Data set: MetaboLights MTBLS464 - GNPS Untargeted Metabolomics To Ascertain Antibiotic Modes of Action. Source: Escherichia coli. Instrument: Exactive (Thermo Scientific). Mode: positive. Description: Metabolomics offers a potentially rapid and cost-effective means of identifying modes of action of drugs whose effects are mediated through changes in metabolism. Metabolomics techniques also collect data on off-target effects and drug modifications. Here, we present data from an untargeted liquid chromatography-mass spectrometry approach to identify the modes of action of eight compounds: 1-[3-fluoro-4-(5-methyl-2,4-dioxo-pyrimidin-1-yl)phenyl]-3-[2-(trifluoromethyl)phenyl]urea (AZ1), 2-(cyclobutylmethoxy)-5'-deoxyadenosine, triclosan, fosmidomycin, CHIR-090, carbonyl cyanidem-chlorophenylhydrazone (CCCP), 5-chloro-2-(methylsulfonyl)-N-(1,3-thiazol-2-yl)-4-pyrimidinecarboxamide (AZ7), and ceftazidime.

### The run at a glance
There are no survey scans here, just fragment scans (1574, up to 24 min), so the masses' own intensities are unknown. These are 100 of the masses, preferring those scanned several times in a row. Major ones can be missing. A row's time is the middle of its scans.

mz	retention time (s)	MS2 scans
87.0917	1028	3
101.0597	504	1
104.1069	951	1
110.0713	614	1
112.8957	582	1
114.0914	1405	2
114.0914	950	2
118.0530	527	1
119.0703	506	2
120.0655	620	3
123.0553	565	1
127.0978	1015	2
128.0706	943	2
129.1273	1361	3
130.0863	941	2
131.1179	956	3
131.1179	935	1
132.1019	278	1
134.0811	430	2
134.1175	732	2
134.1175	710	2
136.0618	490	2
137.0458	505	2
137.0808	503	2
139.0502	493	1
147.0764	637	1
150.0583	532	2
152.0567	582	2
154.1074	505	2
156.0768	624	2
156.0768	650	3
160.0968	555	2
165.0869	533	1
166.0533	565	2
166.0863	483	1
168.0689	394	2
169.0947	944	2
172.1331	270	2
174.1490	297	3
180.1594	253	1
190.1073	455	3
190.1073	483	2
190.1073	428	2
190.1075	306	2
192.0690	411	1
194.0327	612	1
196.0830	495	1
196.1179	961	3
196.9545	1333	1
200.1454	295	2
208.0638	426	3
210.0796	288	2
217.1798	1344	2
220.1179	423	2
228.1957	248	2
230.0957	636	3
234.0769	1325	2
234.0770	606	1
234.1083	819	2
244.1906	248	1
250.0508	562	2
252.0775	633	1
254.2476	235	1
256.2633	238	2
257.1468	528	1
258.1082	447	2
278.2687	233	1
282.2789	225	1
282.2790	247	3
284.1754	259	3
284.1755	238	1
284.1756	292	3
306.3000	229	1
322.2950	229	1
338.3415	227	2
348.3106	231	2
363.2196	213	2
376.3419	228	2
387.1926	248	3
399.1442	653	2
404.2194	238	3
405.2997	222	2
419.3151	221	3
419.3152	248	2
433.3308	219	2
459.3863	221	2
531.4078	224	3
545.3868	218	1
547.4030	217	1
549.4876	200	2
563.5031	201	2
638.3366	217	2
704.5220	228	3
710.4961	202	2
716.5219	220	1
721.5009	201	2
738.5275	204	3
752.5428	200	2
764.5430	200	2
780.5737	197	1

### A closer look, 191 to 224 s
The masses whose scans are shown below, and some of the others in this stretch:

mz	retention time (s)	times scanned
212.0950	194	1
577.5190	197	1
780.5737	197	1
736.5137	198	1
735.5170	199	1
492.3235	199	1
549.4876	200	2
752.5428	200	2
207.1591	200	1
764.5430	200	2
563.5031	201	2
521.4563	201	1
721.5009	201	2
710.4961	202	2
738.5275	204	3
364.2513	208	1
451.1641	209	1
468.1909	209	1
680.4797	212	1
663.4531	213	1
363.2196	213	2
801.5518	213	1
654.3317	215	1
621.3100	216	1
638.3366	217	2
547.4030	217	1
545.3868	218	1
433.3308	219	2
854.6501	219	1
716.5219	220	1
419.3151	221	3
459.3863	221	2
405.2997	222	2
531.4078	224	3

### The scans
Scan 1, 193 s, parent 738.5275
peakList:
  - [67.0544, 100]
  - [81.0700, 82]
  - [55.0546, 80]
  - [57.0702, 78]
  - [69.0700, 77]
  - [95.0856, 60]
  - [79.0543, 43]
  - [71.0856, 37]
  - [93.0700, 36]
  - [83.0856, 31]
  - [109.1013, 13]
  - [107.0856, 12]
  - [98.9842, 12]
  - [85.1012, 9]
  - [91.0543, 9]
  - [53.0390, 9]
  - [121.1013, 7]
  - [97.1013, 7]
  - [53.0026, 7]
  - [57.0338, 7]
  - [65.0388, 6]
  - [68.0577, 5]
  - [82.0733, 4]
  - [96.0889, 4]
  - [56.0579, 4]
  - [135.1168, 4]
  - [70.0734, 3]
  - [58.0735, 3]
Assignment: Tentative composition C38H77NO10P+.
Assigned peaks: 53.0026 C3HO+; 53.0390 C4H5+; 55.0546 C4H7+; 57.0338 C3H5O+; 57.0702 C4H9+; 65.0388 C5H5+; 67.0544 C5H7+; 69.0700 C5H9+; 71.0856 C5H11+; 79.0543 C6H7+; 81.0700 C6H9+; 83.0856 C6H11+; 85.1012 C6H13+; 91.0543 C7H7+; 93.0700 C7H9+; 95.0856 C7H11+; 97.1013 C7H13+; 98.9842 H4O4P+; 107.0856 C8H11+; 109.1013 C8H13+; 121.1013 C9H13+

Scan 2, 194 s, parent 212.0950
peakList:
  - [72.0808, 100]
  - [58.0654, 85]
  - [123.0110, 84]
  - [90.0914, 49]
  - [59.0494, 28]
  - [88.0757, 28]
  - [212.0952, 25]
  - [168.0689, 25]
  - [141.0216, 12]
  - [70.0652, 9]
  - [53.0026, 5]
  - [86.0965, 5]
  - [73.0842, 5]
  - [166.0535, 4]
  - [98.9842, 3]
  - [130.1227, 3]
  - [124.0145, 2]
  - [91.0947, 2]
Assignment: Ion formula C7H18NO4S+; adduct and structure open. Class: Organic sulfonic acids and derivatives.
Assigned peaks: 53.0026 C3HO+; 58.0654 C3H8N+ (C4H10O4S lost); 59.0494 C3H7O+ (C4H11NO3S lost); 70.0652 C4H8N+; 72.0808 C4H10N+ (C3H8O4S lost); 86.0965 C5H12N+ (C2H6O4S lost); 88.0757 C4H10NO+ (C3H8O3S lost); 90.0914 C4H12NO+ (C3H6O3S lost); 123.0110 C3H7O3S+ (C4H11NO lost); 141.0216 C3H9O4S+ (C4H9N lost); 168.0689 C5H14NO3S+ (C2H4O lost); 212.0952 precursor

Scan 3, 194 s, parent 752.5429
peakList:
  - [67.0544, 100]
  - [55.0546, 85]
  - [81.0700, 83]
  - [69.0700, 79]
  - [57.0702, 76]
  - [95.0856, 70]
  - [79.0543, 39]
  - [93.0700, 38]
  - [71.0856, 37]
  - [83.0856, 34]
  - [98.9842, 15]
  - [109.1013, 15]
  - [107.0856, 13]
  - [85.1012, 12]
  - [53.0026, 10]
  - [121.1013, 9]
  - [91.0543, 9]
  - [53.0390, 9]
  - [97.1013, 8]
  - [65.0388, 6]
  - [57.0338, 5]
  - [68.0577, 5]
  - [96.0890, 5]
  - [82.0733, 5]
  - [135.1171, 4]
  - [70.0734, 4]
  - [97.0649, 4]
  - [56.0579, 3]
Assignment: Tentative formulas, best first: C39H79NO10P+ 0.86. If right, neutral C39H78NO10P, [M+H]+. If C39H79NO10P+: fragment formulas: 135.1171 C10H15+, 121.1013 C9H13+, 109.1013 C8H13+, 107.0856 C8H11+, 98.9842 H4O4P+, 97.1013 C7H13+, 95.0856 C7H11+, 93.0700 C7H9+, 91.0543 C7H7+, 85.1012 C6H13+, 83.0856 C6H11+, 81.0700 C6H9+, 79.0543 C6H7+, 71.0856 C5H11+, 69.0700 C5H9+, 67.0544 C5H7+, 65.0388 C5H5+, 57.0702 C4H9+, 57.0338 C3H5O+, 55.0546 C4H7+, 53.0390 C4H5+, 53.0026 C3HO+.

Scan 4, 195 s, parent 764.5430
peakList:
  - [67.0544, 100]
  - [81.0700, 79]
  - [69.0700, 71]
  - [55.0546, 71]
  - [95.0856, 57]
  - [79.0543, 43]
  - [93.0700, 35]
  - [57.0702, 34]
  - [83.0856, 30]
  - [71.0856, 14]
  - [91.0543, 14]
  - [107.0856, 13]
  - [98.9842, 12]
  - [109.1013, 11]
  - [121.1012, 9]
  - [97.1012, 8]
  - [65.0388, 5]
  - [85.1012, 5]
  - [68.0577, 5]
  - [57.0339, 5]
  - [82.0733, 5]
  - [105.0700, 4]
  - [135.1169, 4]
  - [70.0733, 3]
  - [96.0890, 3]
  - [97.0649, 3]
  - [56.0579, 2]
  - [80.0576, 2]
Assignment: By mass alone: 121.1012 C9H13+, 109.1013 C8H13+, 107.0856 C8H11+, 97.1012 C7H13+, 95.0856 C7H11+, 93.0700 C7H9+, 91.0543 C7H7+, 85.1012 C6H13+, 83.0856 C6H11+, 81.0700 C6H9+, 79.0543 C6H7+, 71.0856 C5H11+, 69.0700 C5H9+, 67.0544 C5H7+, 65.0388 C5H5+, 57.0702 C4H9+, 55.0546 C4H7+.

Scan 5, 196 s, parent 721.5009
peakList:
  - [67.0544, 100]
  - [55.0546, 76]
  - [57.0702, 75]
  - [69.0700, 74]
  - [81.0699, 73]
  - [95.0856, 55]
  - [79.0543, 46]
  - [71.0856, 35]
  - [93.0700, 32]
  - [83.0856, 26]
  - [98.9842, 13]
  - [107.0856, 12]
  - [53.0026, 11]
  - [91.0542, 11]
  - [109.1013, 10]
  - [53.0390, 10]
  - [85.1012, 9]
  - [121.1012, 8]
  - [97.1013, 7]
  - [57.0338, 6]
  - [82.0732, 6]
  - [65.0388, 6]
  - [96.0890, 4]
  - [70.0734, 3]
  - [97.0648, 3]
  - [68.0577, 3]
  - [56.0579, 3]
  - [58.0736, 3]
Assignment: Tentative formulas, best first: C38H74O10P+ 0.89. If right, neutral C38H73O10P, [M+H]+. If C38H74O10P+: assigned product ions: 121.1012 C9H13+, 109.1013 C8H13+, 107.0856 C8H11+, 98.9842 H4O4P+, 97.1013 C7H13+, 95.0856 C7H11+, 93.0700 C7H9+, 91.0542 C7H7+, 85.1012 C6H13+, 83.0856 C6H11+, 81.0699 C6H9+, 79.0543 C6H7+, 71.0856 C5H11+, 69.0700 C5H9+, 67.0544 C5H7+, 65.0388 C5H5+, 57.0702 C4H9+, 57.0338 C3H5O+, 55.0546 C4H7+, 53.0390 C4H5+, 53.0026 C3HO+.

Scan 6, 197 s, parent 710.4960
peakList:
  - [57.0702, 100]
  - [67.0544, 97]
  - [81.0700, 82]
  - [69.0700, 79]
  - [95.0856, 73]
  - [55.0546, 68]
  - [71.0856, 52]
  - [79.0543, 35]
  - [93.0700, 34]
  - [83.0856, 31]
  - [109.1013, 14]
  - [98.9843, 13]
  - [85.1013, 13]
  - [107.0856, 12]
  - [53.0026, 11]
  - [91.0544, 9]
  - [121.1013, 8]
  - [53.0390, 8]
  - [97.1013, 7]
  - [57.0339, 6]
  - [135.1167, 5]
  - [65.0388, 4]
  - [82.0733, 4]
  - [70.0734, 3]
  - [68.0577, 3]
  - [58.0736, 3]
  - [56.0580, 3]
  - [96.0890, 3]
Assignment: Tentative formulas, best first: C36H73NO10P+ 0.55. If C36H73NO10P+: fragments: 135.1167 C10H15+, 121.1013 C9H13+, 109.1013 C8H13+, 107.0856 C8H11+, 98.9843 H4O4P+, 97.1013 C7H13+, 95.0856 C7H11+, 93.0700 C7H9+, 91.0544 C7H7+, 85.1013 C6H13+, 83.0856 C6H11+, 81.0700 C6H9+, 79.0543 C6H7+, 71.0856 C5H11+, 69.0700 C5H9+, 67.0544 C5H7+, 65.0388 C5H5+, 57.0702 C4H9+, 57.0339 C3H5O+, 55.0546 C4H7+, 53.0390 C4H5+, 53.0026 C3HO+.

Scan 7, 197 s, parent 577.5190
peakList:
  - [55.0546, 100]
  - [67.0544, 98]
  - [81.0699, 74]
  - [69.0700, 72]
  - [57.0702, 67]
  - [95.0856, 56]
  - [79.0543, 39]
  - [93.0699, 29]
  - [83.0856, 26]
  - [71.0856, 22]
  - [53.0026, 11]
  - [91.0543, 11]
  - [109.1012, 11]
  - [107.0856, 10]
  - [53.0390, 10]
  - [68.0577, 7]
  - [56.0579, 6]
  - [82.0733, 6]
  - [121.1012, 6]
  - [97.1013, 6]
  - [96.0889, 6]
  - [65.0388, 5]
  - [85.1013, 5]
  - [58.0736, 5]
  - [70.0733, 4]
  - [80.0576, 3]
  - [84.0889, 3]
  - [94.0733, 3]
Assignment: Ion formula C37H69O4+; adduct and structure open.
Assigned peaks: 53.0026 C3HO+; 53.0390 C4H5+; 55.0546 C4H7+; 57.0702 C4H9+; 65.0388 C5H5+; 67.0544 C5H7+; 69.0700 C5H9+; 71.0856 C5H11+; 79.0543 C6H7+; 81.0699 C6H9+; 83.0856 C6H11+; 85.1013 C6H13+; 91.0543 C7H7+; 93.0699 C7H9+; 95.0856 C7H11+; 97.1013 C7H13+; 107.0856 C8H11+; 109.1012 C8H13+; 121.1012 C9H13+

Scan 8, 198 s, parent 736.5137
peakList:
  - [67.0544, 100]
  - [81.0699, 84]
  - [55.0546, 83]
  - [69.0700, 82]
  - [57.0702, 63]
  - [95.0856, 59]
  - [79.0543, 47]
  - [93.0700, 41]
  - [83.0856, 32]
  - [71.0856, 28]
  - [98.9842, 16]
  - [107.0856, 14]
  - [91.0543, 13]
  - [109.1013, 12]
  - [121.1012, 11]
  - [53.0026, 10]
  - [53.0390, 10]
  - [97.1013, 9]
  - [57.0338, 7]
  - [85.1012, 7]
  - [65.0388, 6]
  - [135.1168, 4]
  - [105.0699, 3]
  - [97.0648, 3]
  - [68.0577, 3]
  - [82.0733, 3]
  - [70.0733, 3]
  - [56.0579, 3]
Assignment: Tentative formulas, best first: C45H70NO7+ 0.45; C38H75NO10P+ 0.25. By mass alone: 121.1012 C9H13+, 109.1013 C8H13+, 107.0856 C8H11+, 97.1013 C7H13+, 95.0856 C7H11+, 93.0700 C7H9+, 91.0543 C7H7+, 85.1012 C6H13+, 83.0856 C6H11+, 81.0699 C6H9+, 79.0543 C6H7+, 71.0856 C5H11+, 69.0700 C5H9+, 67.0544 C5H7+, 65.0388 C5H5+, 57.0702 C4H9+, 57.0338 C3H5O+, 55.0546 C4H7+, 53.0390 C4H5+.

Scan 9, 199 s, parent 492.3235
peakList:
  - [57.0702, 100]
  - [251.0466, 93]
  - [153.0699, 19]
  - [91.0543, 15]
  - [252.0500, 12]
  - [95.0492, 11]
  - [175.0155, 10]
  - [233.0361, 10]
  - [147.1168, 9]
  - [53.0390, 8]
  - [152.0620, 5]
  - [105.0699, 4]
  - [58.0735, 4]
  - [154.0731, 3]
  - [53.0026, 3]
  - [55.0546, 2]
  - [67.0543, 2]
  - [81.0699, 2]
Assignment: Likely formula C28H43O4P ([M+NH4]+, ion C28H47NO4P+). Class: Organic phosphoric acids and derivatives.
Structure candidates for C28H43O4P [M+NH4]+, most likely first: 15% bis(2,4-ditert-butylphenyl) hydrogen phosphate, CC(C)(C)c1ccc(OP(=O)(O)Oc2ccc(C(C)(C)C)cc2C(C)(C)C)c(C(C)(C)C)c1; 4% CC(C)(C)CC(C)(C)c1ccc(OP(=O)(O)Oc2ccc(C(C)(C)CC(C)(C)C)cc2)cc1; 81% not listed
Assigned peaks: 53.0390 C4H5+; 57.0702 C4H9+; 91.0543 C7H7+; 95.0492 C6H7O+; 105.0699 C8H9+; 147.1168 C11H15+; 153.0699 C12H9+; 175.0155 C6H8O4P+; 233.0361 C12H10O3P+; 251.0466 C12H12O4P+

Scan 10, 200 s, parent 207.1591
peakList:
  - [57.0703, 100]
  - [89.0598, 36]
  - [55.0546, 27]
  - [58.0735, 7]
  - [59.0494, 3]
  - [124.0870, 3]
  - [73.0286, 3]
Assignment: [M+H]+ of C10H22O4; a weak lead is Triethylene glycol monobutyl ether, CCCCOCCOCCOCCO or something close to it.
Structure candidates for C10H22O4 [M+H]+, most likely first: 38% Triethylene glycol monobutyl ether, CCCCOCCOCCOCCO; 62% not listed
Assigned peaks: 55.0546 C4H7+; 57.0703 C4H9+ (C6H14O4 lost); 89.0598 C4H9O2+ (C6H14O2 lost)

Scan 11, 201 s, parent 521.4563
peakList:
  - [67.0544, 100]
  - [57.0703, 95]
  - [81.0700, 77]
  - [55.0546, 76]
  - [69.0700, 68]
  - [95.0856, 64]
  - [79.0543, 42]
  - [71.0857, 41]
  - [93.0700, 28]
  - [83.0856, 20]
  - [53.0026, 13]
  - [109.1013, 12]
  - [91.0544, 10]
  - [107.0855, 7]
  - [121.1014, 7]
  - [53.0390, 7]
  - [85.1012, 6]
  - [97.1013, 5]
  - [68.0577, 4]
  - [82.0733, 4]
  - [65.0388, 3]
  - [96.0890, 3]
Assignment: Likely formula C33H62O5 ([M+H-H2O]+, ion C33H61O4+). Class: Glycerolipids.
Assigned peaks: 53.0026 C3HO+; 53.0390 C4H5+; 55.0546 C4H7+; 57.0703 C4H9+; 67.0544 C5H7+; 69.0700 C5H9+; 71.0857 C5H11+; 79.0543 C6H7+; 81.0700 C6H9+; 83.0856 C6H11+; 85.1012 C6H13+; 91.0544 C7H7+; 93.0700 C7H9+; 95.0856 C7H11+; 97.1013 C7H13+; 107.0855 C8H11+; 109.1013 C8H13+; 121.1014 C9H13+

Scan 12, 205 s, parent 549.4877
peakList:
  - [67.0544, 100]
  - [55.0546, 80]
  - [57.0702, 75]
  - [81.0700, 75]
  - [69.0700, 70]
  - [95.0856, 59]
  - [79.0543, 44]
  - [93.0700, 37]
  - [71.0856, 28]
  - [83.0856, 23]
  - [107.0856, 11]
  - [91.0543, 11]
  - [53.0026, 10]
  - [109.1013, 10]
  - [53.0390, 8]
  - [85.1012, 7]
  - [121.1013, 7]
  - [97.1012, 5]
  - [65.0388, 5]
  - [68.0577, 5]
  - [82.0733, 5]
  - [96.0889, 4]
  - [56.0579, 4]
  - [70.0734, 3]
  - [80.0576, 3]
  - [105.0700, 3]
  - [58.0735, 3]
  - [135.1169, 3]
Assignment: Likely formula C35H66O5 ([M+H-H2O]+, ion C35H65O4+). Class: Glycerolipids.
Assigned peaks: 53.0026 C3HO+; 53.0390 C4H5+; 55.0546 C4H7+; 57.0702 C4H9+; 65.0388 C5H5+; 67.0544 C5H7+; 69.0700 C5H9+; 71.0856 C5H11+; 79.0543 C6H7+; 81.0700 C6H9+; 83.0856 C6H11+; 85.1012 C6H13+; 91.0543 C7H7+; 93.0700 C7H9+; 95.0856 C7H11+; 97.1012 C7H13+; 107.0856 C8H11+; 109.1013 C8H13+; 121.1013 C9H13+

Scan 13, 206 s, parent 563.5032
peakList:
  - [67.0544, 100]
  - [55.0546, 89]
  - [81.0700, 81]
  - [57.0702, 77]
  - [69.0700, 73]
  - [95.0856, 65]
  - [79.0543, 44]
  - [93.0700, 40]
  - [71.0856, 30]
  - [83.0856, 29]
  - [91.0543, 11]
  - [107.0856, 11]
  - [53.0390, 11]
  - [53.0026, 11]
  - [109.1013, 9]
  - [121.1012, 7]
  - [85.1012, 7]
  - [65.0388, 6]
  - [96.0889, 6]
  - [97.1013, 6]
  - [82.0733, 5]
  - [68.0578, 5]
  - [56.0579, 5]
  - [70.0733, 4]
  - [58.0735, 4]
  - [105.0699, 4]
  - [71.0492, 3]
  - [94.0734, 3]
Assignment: Ion formula C36H67O4+; adduct and structure open.
Assigned peaks: 53.0026 C3HO+; 53.0390 C4H5+; 55.0546 C4H7+; 57.0702 C4H9+; 65.0388 C5H5+; 67.0544 C5H7+; 69.0700 C5H9+; 71.0856 C5H11+; 79.0543 C6H7+; 81.0700 C6H9+; 83.0856 C6H11+; 85.1012 C6H13+; 91.0543 C7H7+; 93.0700 C7H9+; 95.0856 C7H11+; 97.1013 C7H13+; 105.0699 C8H9+; 107.0856 C8H11+; 109.1013 C8H13+; 121.1012 C9H13+

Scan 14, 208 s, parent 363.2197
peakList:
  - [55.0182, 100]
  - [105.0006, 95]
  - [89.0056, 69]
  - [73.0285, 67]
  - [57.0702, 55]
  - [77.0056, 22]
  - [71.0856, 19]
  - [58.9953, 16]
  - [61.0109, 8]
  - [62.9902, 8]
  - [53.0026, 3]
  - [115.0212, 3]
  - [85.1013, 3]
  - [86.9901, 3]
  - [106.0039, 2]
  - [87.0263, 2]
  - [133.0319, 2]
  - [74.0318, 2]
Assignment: Tentative formulas, best first: C18H35O5S+ 0.32. By mass alone: 73.0285 C3H5O2+, 71.0856 C5H11+, 57.0702 C4H9+, 55.0182 C3H3O+.

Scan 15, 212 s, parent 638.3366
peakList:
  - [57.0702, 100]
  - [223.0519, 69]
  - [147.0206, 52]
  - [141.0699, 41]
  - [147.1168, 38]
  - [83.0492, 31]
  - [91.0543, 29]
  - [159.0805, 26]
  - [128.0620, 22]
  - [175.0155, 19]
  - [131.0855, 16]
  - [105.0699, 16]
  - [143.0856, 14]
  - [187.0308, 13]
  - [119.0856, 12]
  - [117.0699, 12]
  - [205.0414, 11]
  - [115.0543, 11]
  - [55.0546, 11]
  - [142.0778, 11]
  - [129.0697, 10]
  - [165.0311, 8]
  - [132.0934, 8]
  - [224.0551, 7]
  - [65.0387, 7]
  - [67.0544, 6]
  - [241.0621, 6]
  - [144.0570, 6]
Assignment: Tentative composition C33H54NO7P2+. This ion alone may not settle the call.
Assigned peaks: 55.0546 C4H7+; 57.0702 C4H9+; 65.0387 C5H5+; 67.0544 C5H7+; 83.0492 C5H7O+; 91.0543 C7H7+; 105.0699 C8H9+; 115.0543 C9H7+; 117.0699 C9H9+; 119.0856 C9H11+; 129.0697 C10H9+; 131.0855 C10H11+; 141.0699 C11H9+; 143.0856 C11H11+; 147.0206 C5H8O3P+; 147.1168 C11H15+; 159.0805 C11H11O+; 165.0311 C5H10O4P+; 175.0155 C6H8O4P+; 223.0519 C11H12O3P+; 241.0621 C11H14O4P+

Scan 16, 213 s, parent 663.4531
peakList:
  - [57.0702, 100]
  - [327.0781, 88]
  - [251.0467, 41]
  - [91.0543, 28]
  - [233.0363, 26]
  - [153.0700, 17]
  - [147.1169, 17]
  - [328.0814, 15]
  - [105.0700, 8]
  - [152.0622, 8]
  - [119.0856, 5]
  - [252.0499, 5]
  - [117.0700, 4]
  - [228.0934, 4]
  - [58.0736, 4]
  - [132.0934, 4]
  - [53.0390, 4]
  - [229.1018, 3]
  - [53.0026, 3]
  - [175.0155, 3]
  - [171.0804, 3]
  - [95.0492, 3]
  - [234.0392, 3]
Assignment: [M+H]+ of C42H63O4P; best candidate, uncertain: Tris(2,4-di-tert-butylphenyl)phosphate, CC(C)(C)c1ccc(OP(=O)(Oc2ccc(C(C)(C)C)cc2C(C)(C)C)Oc2ccc(C(C)(C)C)cc2C(C)(C)C)c(C(C)(C)C)c1.
Structure candidates for C42H63O4P [M+H]+, most likely first: 65% Tris(2,4-di-tert-butylphenyl)phosphate, CC(C)(C)c1ccc(OP(=O)(Oc2ccc(C(C)(C)C)cc2C(C)(C)C)Oc2ccc(C(C)(C)C)cc2C(C)(C)C)c(C(C)(C)C)c1; 4% tris(3,5-ditert-butylphenyl) phosphate, CC(C)(C)c1cc(OP(=O)(Oc2cc(C(C)(C)C)cc(C(C)(C)C)c2)Oc2cc(C(C)(C)C)cc(C(C)(C)C)c2)cc(C(C)(C)C)c1; 3% tris[2-(2,4,4-trimethylpentan-2-yl)phenyl] phosphate, CC(C)(C)CC(C)(C)c1ccccc1OP(=O)(Oc1ccccc1C(C)(C)CC(C)(C)C)Oc1ccccc1C(C)(C)CC(C)(C)C; 3% tris(3,4-ditert-butylphenyl) phosphate, CC(C)(C)c1ccc(OP(=O)(Oc2ccc(C(C)(C)C)c(C(C)(C)C)c2)Oc2ccc(C(C)(C)C)c(C(C)(C)C)c2)cc1C(C)(C)C; 25% not listed
Assigned peaks: 57.0702 C4H9+; 91.0543 C7H7+; 105.0700 C8H9+; 117.0700 C9H9+; 119.0856 C9H11+; 147.1169 C11H15+; 153.0700 C12H9+; 233.0363 C12H10O3P+; 251.0467 C12H12O4P+; 327.0781 C18H16O4P+

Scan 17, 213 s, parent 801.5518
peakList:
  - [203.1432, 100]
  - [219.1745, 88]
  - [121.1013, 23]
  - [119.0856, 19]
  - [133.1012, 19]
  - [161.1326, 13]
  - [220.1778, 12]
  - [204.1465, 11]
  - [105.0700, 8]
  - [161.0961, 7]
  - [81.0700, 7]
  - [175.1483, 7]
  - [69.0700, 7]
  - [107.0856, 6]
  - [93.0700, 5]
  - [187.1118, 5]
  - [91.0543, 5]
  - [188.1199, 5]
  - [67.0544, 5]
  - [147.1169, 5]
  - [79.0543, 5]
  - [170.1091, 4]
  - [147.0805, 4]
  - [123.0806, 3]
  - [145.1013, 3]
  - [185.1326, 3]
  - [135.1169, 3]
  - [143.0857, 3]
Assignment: Level 3: C48H69N3O6 | [M+NH4]+ | Irganox 3114 or isomer | CC(C)(C)c1cc(Cn2c(=O)n(Cc3cc(C(C)(C)C)c(O)c(C(C)(C)C)c3)c(=O)n(Cc3cc(C(C)(C)C)c(O)c(C(C)(C)C)c3)c2=O)cc(C(C)(C)C)c1O.
Assigned peaks: 81.0700 C6H9+; 105.0700 C8H9+; 119.0856 C9H11+; 121.1013 C9H13+; 133.1012 C10H13+; 147.0805 C10H11O+; 147.1169 C11H15+; 161.1326 C12H17+; 175.1483 C13H19+; 187.1118 C13H15O+; 203.1432 C14H19O+; 219.1745 C15H23O+

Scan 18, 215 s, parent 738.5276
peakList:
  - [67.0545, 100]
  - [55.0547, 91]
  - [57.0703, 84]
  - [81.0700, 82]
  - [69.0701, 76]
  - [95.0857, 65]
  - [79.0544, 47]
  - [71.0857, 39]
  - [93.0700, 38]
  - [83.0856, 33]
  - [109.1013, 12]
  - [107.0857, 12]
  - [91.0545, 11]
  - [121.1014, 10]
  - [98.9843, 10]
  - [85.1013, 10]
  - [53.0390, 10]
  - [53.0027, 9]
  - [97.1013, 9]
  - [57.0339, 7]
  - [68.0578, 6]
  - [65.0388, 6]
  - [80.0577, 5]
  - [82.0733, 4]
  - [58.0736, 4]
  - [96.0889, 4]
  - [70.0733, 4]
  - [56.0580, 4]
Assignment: Tentative composition C38H77NO10P+.
Assigned peaks: 53.0027 C3HO+; 53.0390 C4H5+; 55.0547 C4H7+; 57.0339 C3H5O+; 57.0703 C4H9+; 65.0388 C5H5+; 67.0545 C5H7+; 69.0701 C5H9+; 71.0857 C5H11+; 79.0544 C6H7+; 81.0700 C6H9+; 83.0856 C6H11+; 85.1013 C6H13+; 91.0545 C7H7+; 93.0700 C7H9+; 95.0857 C7H11+; 97.1013 C7H13+; 98.9843 H4O4P+; 107.0857 C8H11+; 109.1013 C8H13+; 121.1014 C9H13+

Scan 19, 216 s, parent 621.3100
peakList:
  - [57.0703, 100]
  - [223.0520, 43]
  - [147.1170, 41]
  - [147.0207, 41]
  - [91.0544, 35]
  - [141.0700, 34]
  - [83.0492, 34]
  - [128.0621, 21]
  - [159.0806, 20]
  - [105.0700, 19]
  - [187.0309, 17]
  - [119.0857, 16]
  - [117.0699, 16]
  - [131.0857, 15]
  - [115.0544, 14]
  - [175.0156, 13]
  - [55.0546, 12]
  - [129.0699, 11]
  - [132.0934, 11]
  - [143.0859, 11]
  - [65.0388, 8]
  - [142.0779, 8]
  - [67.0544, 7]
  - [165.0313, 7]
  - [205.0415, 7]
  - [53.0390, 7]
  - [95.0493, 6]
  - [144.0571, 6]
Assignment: [M+H]+ of C33H50O7P2; a weak lead is CC(C)(C)c1ccc(OP2OCC3(CO2)COP(=O)(Oc2ccc(C(C)(C)C)cc2C(C)(C)C)OC3)c(C(C)(C)C)c1 or something close to it.
Structure candidates for C33H50O7P2 [M+H]+, most likely first: 17% CC(C)(C)c1ccc(OP2OCC3(CO2)COP(=O)(Oc2ccc(C(C)(C)C)cc2C(C)(C)C)OC3)c(C(C)(C)C)c1; 3% CC(C)(C)c1ccc(OP2(=O)OCC3(CO2)COP(=O)(c2ccc(C(C)(C)C)cc2C(C)(C)C)OC3)c(C(C)(C)C)c1 (in silico); 80% not listed
Assigned peaks: 53.0390 C4H5+; 55.0546 C4H7+; 57.0703 C4H9+; 65.0388 C5H5+; 67.0544 C5H7+; 83.0492 C5H7O+; 91.0544 C7H7+; 95.0493 C6H7O+; 105.0700 C8H9+; 115.0544 C9H7+; 117.0699 C9H9+; 119.0857 C9H11+; 128.0621 C10H8+•; 129.0699 C10H9+; 131.0857 C10H11+; 132.0934 C10H12+•; 141.0700 C11H9+; 143.0859 C11H11+; 147.0207 C5H8O3P+; 147.1170 C11H15+; 159.0806 C11H11O+; 165.0313 C5H10O4P+; 175.0156 C6H8O4P+; 223.0520 C11H12O3P+

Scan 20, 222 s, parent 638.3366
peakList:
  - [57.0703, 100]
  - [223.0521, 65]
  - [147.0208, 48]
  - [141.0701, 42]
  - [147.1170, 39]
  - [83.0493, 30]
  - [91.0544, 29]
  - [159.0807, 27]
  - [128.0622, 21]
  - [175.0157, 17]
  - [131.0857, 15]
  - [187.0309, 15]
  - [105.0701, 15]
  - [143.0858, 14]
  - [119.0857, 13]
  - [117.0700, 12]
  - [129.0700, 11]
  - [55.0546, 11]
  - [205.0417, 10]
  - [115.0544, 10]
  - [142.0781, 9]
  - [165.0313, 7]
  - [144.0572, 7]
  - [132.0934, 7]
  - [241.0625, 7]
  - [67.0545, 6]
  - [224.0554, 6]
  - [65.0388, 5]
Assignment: Appears at about the same time as scan 19, and together they fit one molecule, C33H50O7P2, as [M+H]+ there and [M+NH4]+ here. Without that clue: Tentative formulas, best first: C33H54NO7P2+ 0.33. By mass alone: 147.1170 C11H15+, 143.0858 C11H11+, 141.0701 C11H9+, 131.0857 C10H11+, 129.0700 C10H9+, 119.0857 C9H11+, 117.0700 C9H9+, 115.0544 C9H7+, 105.0701 C8H9+, 91.0544 C7H7+, 83.0493 C5H7O+, 67.0545 C5H7+, 65.0388 C5H5+, 57.0703 C4H9+, 55.0546 C4H7+.

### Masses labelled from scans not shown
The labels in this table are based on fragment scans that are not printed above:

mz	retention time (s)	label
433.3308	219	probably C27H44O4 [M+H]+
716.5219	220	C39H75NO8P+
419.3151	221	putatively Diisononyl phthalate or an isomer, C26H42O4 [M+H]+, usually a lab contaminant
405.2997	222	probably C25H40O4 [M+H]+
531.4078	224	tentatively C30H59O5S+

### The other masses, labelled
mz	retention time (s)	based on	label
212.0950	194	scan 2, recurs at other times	C7H18NO4S+ (perhaps background, or a peak's tail)
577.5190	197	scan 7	C37H69O4+
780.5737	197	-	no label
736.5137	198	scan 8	no label
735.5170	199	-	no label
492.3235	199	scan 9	probably C28H43O4P [M+NH4]+
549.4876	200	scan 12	probably C35H66O5 [M+H-H2O]+
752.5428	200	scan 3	no label
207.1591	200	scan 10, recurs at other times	tentatively Triethylene glycol monobutyl ether or an isomer, C10H22O4 [M+H]+, usually a lab contaminant (perhaps background, or a peak's tail)
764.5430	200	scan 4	no label
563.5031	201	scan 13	C36H67O4+
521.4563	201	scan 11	probably C33H62O5 [M+H-H2O]+
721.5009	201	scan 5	no label
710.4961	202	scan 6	no label
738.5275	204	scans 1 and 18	tentatively C38H77NO10P+
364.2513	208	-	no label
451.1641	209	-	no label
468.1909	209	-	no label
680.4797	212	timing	probably [M+NH4]+ of the molecule that gives 663.4531 (tentatively Tris(2,4-di-tert-butylphenyl)phosphate), usually a lab contaminant
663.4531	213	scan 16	tentatively Tris(2,4-di-tert-butylphenyl)phosphate, C42H63O4P [M+H]+, usually a lab contaminant
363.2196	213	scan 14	no label
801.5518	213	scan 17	tentatively Irganox 3114 or an isomer, C48H69N3O6 [M+NH4]+, usually a lab contaminant
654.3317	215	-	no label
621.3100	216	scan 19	tentatively CC(C)(C)c1ccc(OP2OCC3(CO2)COP(=O)(Oc2ccc(C(C)(C)C)cc2C(C)(C)C)OC3)c(C(C)(C)C)c1 or an isomer, C33H50O7P2 [M+H]+, usually a lab contaminant
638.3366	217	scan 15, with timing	probably [M+NH4]+ of the molecule that gives 621.3100 (C33H50O7P2), usually a lab contaminant
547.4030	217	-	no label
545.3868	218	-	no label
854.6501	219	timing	probably [2M+NH4]+ of the molecule that gives 419.3151 (putatively Diisononyl phthalate or an isomer), usually a lab contaminant
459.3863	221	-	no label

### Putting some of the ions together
- At 213 s, 2 masses probably come from one molecule, tentatively Tris(2,4-di-tert-butylphenyl)phosphate (C42H63O4P), usually a lab contaminant: 663.4531 [M+H]+ and 680.4797 [M+NH4]+.
- At 216 s, 2 masses probably come from one molecule, tentatively CC(C)(C)c1ccc(OP2OCC3(CO2)COP(=O)(Oc2ccc(C(C)(C)C)cc2C(C)(C)C)OC3)c(C(C)(C)C)c1 or an isomer (C33H50O7P2), usually a lab contaminant: 621.3100 [M+H]+ and 638.3366 [M+NH4]+.
- At 221 s, 2 masses probably come from one molecule, putatively Diisononyl phthalate or an isomer (C26H42O4), usually a lab contaminant: 419.3151 [M+H]+ and 854.6501 [2M+NH4]+.